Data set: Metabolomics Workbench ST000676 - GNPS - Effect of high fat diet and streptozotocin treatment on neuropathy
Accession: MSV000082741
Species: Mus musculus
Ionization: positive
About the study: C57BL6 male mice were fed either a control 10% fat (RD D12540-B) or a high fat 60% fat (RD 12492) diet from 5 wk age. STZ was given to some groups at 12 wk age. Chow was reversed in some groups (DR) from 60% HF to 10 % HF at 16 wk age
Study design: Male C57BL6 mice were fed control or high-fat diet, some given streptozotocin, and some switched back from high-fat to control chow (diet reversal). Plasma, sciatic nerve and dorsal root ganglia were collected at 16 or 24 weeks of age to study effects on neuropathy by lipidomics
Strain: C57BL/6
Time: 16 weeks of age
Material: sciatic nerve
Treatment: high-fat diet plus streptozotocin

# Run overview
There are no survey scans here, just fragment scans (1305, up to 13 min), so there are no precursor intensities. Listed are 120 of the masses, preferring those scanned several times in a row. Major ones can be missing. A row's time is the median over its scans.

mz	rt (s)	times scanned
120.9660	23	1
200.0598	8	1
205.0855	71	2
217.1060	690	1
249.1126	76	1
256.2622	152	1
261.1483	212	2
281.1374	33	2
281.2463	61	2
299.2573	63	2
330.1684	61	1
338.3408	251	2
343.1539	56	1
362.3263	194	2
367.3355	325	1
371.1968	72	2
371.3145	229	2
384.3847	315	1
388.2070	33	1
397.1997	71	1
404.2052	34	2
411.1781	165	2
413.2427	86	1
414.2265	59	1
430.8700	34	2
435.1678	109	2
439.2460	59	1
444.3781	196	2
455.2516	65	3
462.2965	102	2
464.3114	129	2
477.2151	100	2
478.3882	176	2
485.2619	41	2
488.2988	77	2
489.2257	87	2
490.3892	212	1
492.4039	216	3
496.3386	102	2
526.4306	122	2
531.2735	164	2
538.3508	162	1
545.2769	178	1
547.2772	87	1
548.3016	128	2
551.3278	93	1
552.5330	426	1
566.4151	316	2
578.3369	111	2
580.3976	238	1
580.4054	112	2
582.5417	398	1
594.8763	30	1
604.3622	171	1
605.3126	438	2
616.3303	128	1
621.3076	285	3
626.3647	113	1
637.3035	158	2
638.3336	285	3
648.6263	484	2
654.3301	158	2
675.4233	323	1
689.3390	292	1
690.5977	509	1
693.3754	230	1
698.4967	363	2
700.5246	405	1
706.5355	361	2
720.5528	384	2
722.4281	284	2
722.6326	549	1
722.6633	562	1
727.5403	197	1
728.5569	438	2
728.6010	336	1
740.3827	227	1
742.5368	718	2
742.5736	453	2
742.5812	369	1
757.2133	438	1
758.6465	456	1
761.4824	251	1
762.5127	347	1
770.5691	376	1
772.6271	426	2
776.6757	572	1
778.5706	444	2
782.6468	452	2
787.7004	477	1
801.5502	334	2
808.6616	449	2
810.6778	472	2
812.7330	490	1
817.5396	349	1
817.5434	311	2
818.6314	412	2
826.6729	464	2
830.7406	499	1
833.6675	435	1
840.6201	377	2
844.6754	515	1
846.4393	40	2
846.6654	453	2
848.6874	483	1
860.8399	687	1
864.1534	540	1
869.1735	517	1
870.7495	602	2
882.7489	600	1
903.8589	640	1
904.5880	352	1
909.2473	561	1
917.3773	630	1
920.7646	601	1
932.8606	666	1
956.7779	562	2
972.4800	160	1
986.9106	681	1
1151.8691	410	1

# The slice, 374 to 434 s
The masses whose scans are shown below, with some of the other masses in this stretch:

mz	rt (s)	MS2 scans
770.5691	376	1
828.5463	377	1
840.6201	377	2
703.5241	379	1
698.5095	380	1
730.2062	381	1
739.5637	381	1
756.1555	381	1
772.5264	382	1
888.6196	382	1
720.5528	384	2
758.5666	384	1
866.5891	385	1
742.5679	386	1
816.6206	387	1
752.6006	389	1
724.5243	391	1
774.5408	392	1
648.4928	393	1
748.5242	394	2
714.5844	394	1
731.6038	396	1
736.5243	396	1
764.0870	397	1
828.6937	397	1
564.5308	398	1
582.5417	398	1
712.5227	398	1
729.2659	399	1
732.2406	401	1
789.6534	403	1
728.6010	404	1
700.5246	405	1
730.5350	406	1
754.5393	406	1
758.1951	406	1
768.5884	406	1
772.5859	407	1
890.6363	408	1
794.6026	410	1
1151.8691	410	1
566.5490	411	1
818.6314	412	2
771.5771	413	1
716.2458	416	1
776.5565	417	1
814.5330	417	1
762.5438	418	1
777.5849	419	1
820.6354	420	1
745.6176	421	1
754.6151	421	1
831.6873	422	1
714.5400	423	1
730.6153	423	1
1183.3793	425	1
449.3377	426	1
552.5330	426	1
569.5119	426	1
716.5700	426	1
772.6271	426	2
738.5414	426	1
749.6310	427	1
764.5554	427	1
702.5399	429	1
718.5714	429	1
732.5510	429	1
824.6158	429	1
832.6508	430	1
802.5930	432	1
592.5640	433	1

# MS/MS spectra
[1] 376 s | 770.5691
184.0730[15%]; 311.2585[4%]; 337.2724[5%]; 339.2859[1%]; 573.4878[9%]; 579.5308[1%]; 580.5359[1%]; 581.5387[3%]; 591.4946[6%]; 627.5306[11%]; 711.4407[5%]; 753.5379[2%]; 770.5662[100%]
Ion formula probably C43H81NO8P+. This scan alone may not settle the call. (p = 0.81).
Fragment ions:
- 770.5662: C43H81NO8P+ (precursor)
- 753.5379: C43H78O8P+
- 627.5306: C41H71O4+
- 591.4946: C37H67O5+
- 579.5308: C37H71O4+
- 573.4878: C37H65O4+
- 337.2724: C21H37O3+
- 311.2585: C19H35O3+
- 184.0730: C5H15NO4P+

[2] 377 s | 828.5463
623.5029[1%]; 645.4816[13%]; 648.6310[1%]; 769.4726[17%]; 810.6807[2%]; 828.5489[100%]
The ion is C46H80NNaO8P+. This ion alone may not settle the call.

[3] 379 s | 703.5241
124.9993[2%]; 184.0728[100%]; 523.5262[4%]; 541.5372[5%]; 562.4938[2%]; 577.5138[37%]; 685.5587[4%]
Ranked ion formulas (unconfirmed): C39H76O8P+ 0.51. If right, neutral C39H75O8P, [M+H]+.

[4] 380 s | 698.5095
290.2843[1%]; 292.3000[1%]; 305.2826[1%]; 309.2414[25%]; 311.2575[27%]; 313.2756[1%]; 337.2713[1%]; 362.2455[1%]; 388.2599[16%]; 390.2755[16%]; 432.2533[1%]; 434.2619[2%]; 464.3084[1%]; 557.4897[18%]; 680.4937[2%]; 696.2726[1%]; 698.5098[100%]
Tentatively the lipid PE O-34:4 (C39H72NO7P, [M+H]+). (p = 0.51).
Fragment ions:
- 698.5098: C39H73NO7P+ (precursor)
- 557.4897: C37H65O3+
- 432.2533: C21H39NO6P+
- 390.2755: C20H41NO4P+
- 388.2599: C20H39NO4P+
- 311.2575: C19H35O3+
- 309.2414: C19H33O3+

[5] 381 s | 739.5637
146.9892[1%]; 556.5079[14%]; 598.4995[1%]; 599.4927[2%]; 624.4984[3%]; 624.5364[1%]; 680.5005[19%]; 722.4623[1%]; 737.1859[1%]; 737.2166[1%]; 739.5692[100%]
Likely formula C40H81N2O6P ([M+Na]+, ion C40H81N2NaO6P+). (p = 0.87). Class: Sphingolipids.
Fragment ions:
- 739.5692: C40H81N2NaO6P+ (precursor)
- 680.5005: C37H72NNaO6P+

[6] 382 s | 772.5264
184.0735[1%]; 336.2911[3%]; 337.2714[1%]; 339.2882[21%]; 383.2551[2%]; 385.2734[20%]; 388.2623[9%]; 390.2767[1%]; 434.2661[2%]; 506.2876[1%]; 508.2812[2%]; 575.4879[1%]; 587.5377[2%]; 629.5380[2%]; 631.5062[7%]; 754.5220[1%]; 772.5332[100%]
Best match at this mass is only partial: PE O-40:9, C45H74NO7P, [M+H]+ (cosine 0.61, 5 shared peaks).

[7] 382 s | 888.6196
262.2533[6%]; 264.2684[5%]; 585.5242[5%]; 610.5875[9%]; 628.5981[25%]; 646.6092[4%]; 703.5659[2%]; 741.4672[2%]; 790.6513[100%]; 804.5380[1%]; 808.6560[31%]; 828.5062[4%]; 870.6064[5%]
The ion is C48H90NO11S+.

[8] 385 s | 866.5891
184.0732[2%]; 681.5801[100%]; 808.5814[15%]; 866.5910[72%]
The ion is C48H85NO10P+.

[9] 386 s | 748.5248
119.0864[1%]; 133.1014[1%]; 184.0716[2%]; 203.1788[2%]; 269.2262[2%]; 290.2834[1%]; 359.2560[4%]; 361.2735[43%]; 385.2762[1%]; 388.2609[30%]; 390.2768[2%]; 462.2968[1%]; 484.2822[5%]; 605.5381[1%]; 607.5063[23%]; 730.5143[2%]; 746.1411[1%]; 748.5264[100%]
The ion is C43H75NO7P+. (p = 1.00). Class: Glycerophospholipids.
Fragment ions:
- 748.5264: C43H75NO7P+ (precursor)
- 730.5143: C43H73NO6P+
- 484.2822: C25H43NO6P+
- 361.2735: C23H37O3+
- 359.2560: C23H35O3+
- 269.2262: C20H29+
- 203.1788: C15H23+

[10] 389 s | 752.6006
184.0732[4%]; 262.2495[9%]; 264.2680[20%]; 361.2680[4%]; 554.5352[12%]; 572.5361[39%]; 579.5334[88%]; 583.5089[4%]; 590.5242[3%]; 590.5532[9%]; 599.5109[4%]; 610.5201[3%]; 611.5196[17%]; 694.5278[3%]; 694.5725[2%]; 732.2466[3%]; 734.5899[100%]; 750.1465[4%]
Likely formula C44H81NO8 ([M+H]+, ion C44H82NO8+). (p = 0.96). Class: Sphingolipids.
Fragment ions:
- 734.5899: C44H80NO7+
- 590.5532: C38H72NO3+
- 579.5334: C37H71O4+
- 264.2680: C18H34N+

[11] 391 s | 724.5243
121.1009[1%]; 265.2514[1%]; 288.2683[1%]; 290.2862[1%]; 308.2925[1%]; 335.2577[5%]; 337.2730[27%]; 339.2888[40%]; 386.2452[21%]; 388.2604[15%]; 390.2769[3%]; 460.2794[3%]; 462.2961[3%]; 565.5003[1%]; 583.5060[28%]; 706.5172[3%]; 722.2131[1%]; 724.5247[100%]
Tentatively the lipid PE O-36:5 (C41H74NO7P, [M+H]+). (p = 0.64).
Fragment ions:
- 724.5247: C41H75NO7P+ (precursor)
- 706.5172: C41H73NO6P+
- 583.5060: C39H67O3+
- 462.2961: C23H45NO6P+
- 460.2794: C23H43NO6P+
- 388.2604: C20H39NO4P+
- 386.2452: C20H37NO4P+
- 339.2888: C21H39O3+
- 337.2730: C21H37O3+
- 335.2577: C21H35O3+

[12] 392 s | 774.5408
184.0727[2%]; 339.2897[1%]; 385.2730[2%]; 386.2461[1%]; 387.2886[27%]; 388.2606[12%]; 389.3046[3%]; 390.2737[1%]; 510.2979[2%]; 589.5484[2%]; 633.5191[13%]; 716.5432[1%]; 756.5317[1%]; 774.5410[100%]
The ion is C45H77NO7P+. (p = 0.99). Class: Glycerophospholipids.
Fragment ions:
- 774.5410: C45H77NO7P+ (precursor)
- 510.2979: C27H45NO6P+
- 389.3046: C25H41O3+
- 388.2606: C20H39NO4P+
- 387.2886: C25H39O3+
- 184.0727: C5H15NO4P+

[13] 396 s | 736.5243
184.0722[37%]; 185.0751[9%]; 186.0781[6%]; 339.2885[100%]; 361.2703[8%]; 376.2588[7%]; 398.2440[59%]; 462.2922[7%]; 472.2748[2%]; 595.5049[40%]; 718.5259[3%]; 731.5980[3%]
Ion formula probably C42H75NO7P+. (p = 0.78).
Fragment ions:
- 398.2440: C21H37NO4P+
- 376.2588: C19H39NO4P+
- 339.2885: C21H39O3+
- 184.0722: C5H15NO4P+

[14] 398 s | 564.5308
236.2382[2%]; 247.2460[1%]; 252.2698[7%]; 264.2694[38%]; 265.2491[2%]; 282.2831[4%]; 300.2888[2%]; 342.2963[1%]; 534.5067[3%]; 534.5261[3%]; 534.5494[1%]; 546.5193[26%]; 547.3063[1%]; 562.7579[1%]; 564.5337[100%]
Tentatively the lipid Cer 36:2;O2 (C36H69NO3, [M+H]+). (p = 0.55).
Fragment ions:
- 564.5337: C36H70NO3+ (precursor)
- 534.5261: C35H68NO2+
- 300.2888: C18H38NO2+
- 264.2694: C18H34N+
- 252.2698: C17H34N+
- 236.2382: C16H30N+

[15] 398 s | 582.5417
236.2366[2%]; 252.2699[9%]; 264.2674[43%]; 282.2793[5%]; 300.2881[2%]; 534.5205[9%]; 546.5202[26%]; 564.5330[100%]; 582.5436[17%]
Lipid Cer 36:1;O3 (C36H71NO4, [M+H]+); chains and positions are not fixed. (p = 0.97).
Fragment ions:
- 582.5436: C36H72NO4+ (precursor)
- 564.5330: C36H70NO3+
- 282.2793: C18H36NO+
- 264.2674: C18H34N+
- 252.2699: C17H34N+

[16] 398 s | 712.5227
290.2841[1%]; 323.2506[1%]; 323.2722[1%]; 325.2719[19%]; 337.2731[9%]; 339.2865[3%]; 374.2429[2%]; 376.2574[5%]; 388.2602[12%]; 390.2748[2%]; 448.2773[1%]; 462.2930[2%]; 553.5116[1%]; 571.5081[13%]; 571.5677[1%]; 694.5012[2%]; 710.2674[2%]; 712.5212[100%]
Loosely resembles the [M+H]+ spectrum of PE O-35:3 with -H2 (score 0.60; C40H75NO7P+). Ranked ion formulas (unconfirmed): C38H76NNaO7P+ 0.26. Mass differences fit C2H8NO4P to 571.5081.

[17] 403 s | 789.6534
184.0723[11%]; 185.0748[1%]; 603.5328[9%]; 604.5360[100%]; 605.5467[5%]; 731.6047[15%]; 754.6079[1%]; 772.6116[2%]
Ion formula probably C45H91NO7P+. The selected precursor is its M+1 isotope peak.

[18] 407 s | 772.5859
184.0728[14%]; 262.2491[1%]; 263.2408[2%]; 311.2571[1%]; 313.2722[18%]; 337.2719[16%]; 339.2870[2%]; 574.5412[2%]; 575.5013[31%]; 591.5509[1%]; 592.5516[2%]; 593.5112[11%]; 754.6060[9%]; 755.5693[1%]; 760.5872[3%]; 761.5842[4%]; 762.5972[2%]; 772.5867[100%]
The fragments point to monogalactosyldiacylglycerol: MGDG 16:0_18:2, C43H78O10, [M+NH4]+.
Fragment ions:
- 772.5867: C43H82NO10+ (precursor)
- 593.5112: C37H69O5+
- 575.5013: C37H67O4+
- 574.5412: C34H72NO5+
- 337.2719: C21H37O3+
- 313.2722: C19H37O3+
- 311.2571: C19H35O3+

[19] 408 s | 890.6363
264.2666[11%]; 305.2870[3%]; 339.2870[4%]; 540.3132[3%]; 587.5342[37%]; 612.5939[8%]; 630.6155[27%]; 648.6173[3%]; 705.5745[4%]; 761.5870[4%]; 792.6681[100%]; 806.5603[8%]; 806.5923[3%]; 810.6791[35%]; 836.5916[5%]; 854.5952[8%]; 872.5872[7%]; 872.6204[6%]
The ion is C48H92NO11S+.

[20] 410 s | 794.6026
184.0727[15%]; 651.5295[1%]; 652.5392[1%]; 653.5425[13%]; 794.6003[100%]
Likely the lipid PC O-38:5 (C46H84NO7P, [M+H]+). (p = 0.83).
Fragment ions:
- 794.6003: C46H85NO7P+ (precursor)
- 184.0727: C5H15NO4P+

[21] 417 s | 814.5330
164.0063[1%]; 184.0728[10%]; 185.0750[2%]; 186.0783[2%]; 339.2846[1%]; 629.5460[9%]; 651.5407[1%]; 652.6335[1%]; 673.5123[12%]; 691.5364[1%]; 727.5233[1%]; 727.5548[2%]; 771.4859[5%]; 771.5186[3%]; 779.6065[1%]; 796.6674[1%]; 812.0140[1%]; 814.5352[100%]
Level 4: C47H77NO8P+.
Fragment ions:
- 814.5352: C47H77NO8P+ (precursor)
- 771.5186: C45H74NO7P+•
- 771.4859: C44H70NO8P+•
- 184.0728: C5H15NO4P+

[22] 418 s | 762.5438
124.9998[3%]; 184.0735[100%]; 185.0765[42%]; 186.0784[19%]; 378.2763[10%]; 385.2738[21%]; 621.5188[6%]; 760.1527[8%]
Ion formula probably C44H77NO7P+. (p = 0.78).
Fragment ions:
- 385.2738: C25H37O3+
- 378.2763: C19H41NO4P+
- 184.0735: C5H15NO4P+

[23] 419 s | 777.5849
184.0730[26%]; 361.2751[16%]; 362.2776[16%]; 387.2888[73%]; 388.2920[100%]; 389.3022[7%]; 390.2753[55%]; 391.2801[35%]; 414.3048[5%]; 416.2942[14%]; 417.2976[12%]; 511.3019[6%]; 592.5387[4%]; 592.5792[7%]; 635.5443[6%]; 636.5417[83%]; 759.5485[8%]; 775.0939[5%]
Ion formula probably C44H82NaO9+. This ion alone may not settle the call. (p = 0.89).
Fragment ions:
- 635.5443: C36H75O8+
- 416.2942: C26H40O4+•
- 391.2801: C22H40NaO4+
- 389.3022: C23H42NaO3+
- 361.2751: C23H37O3+

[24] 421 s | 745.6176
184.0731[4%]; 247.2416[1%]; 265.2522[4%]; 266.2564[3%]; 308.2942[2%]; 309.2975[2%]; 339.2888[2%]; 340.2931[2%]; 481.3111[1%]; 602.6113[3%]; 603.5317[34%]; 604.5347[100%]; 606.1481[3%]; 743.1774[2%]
Tentatively the lipid PE-Cer 40:1;O2 (C42H85N2O6P, [M+H]+). (p = 0.57).
Fragment ions:
- 184.0731: C5H15NO4P+

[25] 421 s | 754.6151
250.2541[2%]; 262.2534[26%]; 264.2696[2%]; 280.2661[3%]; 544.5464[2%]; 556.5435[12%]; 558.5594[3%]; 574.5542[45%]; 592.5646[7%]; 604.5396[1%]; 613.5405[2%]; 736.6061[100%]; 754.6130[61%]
Level 3: related to HexCer 42:2;O2, with -C4H8 (-56.0626 Da). (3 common, 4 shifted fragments) So [M+H]+ of C44H83NO8. Likely change: C4H8 fewer (shorter chain). The scaffold is a hypothesis.
Fragment ions:
- 754.6130: C44H84NO8+ (precursor)
- 736.6061: C44H82NO7+
- 574.5542: C38H72NO2+
- 556.5435: C38H70NO+
- 544.5464: C37H70NO+
- 262.2534: C18H32N+
- 250.2541: C17H32N+

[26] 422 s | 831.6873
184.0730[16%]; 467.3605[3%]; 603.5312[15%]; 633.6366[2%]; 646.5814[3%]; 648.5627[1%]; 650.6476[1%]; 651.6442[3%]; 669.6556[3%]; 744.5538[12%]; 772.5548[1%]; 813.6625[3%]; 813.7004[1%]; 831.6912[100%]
Ion formula probably C47H96N2O7P+. (p = 0.63).
Fragment ions:
- 831.6912: C47H96N2O7P+ (precursor)
- 669.6556: C46H85O2+
- 651.6442: C46H83O+
- 633.6366: C46H81+
- 467.3605: C23H52N2O5P+
- 184.0730: C5H15NO4P+

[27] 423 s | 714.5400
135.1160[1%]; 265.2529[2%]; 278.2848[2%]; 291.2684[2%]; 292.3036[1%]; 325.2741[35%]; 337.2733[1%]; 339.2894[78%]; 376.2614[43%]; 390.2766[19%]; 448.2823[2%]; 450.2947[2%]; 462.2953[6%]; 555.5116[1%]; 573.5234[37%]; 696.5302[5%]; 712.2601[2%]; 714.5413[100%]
Ion formula probably C40H77NO7P+.
Fragment ions:
- 714.5413: C40H77NO7P+ (precursor)
- 696.5302: C40H75NO6P+
- 573.5234: C38H69O3+
- 462.2953: C23H45NO6P+
- 339.2894: C21H39O3+
- 325.2741: C20H37O3+

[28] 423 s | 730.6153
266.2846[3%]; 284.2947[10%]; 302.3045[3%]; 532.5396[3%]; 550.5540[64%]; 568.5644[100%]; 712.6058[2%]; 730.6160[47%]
Likely the lipid HexCer 36:0;O2 (C42H83NO8, [M+H]+). (p = 0.81).
Fragment ions:
- 730.6160: C42H84NO8+ (precursor)
- 568.5644: C36H74NO3+
- 550.5540: C36H72NO2+
- 284.2947: C18H38NO+

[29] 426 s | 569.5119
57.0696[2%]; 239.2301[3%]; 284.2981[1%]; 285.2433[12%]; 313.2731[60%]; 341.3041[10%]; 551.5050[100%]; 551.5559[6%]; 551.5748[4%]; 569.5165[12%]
The ion is C35H69O5+. (p = 1.00). Class: Glycerolipids.
Fragment ions:
- 569.5165: C35H69O5+ (precursor)
- 551.5050: C35H67O4+
- 341.3041: C21H41O3+
- 313.2731: C19H37O3+
- 285.2433: C17H33O3+

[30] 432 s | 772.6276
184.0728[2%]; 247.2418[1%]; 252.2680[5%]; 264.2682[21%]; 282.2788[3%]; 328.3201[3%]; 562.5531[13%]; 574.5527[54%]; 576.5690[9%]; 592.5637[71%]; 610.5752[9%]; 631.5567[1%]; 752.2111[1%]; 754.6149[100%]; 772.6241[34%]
Lipid HexCer 38:1;O3 (C44H85NO9, [M+H]+); chains and positions are not fixed. (p = 0.98).
Fragment ions:
- 772.6241: C44H86NO9+ (precursor)
- 754.6149: C44H84NO8+
- 610.5752: C38H76NO4+
- 592.5637: C38H74NO3+
- 576.5690: C38H74NO2+
- 574.5527: C38H72NO2+
- 562.5531: C37H72NO2+
- 264.2682: C18H34N+
- 252.2680: C17H34N+

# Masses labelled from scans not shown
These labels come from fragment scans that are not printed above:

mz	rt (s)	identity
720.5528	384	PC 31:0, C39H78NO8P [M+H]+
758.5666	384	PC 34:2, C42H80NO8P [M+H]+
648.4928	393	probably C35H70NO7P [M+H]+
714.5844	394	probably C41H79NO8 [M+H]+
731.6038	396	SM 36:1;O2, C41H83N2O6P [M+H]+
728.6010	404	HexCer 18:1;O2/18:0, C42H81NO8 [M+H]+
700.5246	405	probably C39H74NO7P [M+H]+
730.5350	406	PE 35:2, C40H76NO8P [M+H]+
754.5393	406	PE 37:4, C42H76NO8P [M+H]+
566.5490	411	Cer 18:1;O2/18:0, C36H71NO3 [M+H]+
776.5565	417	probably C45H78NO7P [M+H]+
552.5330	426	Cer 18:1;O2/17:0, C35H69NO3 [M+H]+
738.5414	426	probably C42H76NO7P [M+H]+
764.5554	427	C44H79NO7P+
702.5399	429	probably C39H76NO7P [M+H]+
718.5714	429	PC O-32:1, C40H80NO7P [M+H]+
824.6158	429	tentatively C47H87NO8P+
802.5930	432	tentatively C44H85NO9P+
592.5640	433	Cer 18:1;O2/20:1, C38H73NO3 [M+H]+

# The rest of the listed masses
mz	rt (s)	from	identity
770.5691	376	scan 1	tentatively C43H81NO8P+
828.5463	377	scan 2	probably C46H80NNaO8P+
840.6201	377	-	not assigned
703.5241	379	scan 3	not assigned
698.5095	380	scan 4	tentatively PE O-34:4, C39H72NO7P [M+H]+
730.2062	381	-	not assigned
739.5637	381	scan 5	probably C40H81N2O6P [M+Na]+
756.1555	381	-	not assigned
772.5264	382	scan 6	not assigned
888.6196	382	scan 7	probably C48H90NO11S+
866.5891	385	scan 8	probably C48H85NO10P+
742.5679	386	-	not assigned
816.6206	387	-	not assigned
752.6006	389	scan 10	probably C44H81NO8 [M+H]+
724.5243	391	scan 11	tentatively PE O-36:5, C41H74NO7P [M+H]+
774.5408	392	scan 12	C45H77NO7P+
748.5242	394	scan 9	C43H75NO7P+
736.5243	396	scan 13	tentatively C42H75NO7P+
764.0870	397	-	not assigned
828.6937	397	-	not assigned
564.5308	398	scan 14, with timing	tentatively Cer 36:2;O2, C36H69NO3 [M+H]+, though it may just be [M+H-H2O]+ of the molecule that gives 582.5417 (Cer 36:1;O3)
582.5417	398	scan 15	Cer 36:1;O3, C36H71NO4 [M+H]+
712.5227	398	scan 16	not assigned
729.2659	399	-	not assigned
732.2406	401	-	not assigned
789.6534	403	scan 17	perhaps an isotope peak of C45H91NO7P+
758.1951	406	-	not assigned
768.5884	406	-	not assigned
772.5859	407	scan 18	MGDG 16:0_18:2, C43H78O10 [M+NH4]+
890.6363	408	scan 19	probably C48H92NO11S+
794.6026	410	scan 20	likely PC O-38:5, C46H84NO7P [M+H]+
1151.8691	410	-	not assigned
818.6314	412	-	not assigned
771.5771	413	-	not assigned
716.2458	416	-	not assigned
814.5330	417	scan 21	C47H77NO8P+
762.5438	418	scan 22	tentatively C44H77NO7P+
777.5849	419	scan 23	tentatively C44H82NaO9+
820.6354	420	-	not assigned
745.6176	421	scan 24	tentatively PE-Cer 40:1;O2, C42H85N2O6P [M+H]+
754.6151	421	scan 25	probably C44H83NO8 [M+H]+
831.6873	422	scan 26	tentatively C47H96N2O7P+
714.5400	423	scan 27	tentatively C40H77NO7P+
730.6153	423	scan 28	likely HexCer 36:0;O2, C42H83NO8 [M+H]+
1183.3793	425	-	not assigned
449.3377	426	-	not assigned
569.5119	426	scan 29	C35H69O5+
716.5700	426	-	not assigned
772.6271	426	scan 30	HexCer 38:1;O3, C44H85NO9 [M+H]+
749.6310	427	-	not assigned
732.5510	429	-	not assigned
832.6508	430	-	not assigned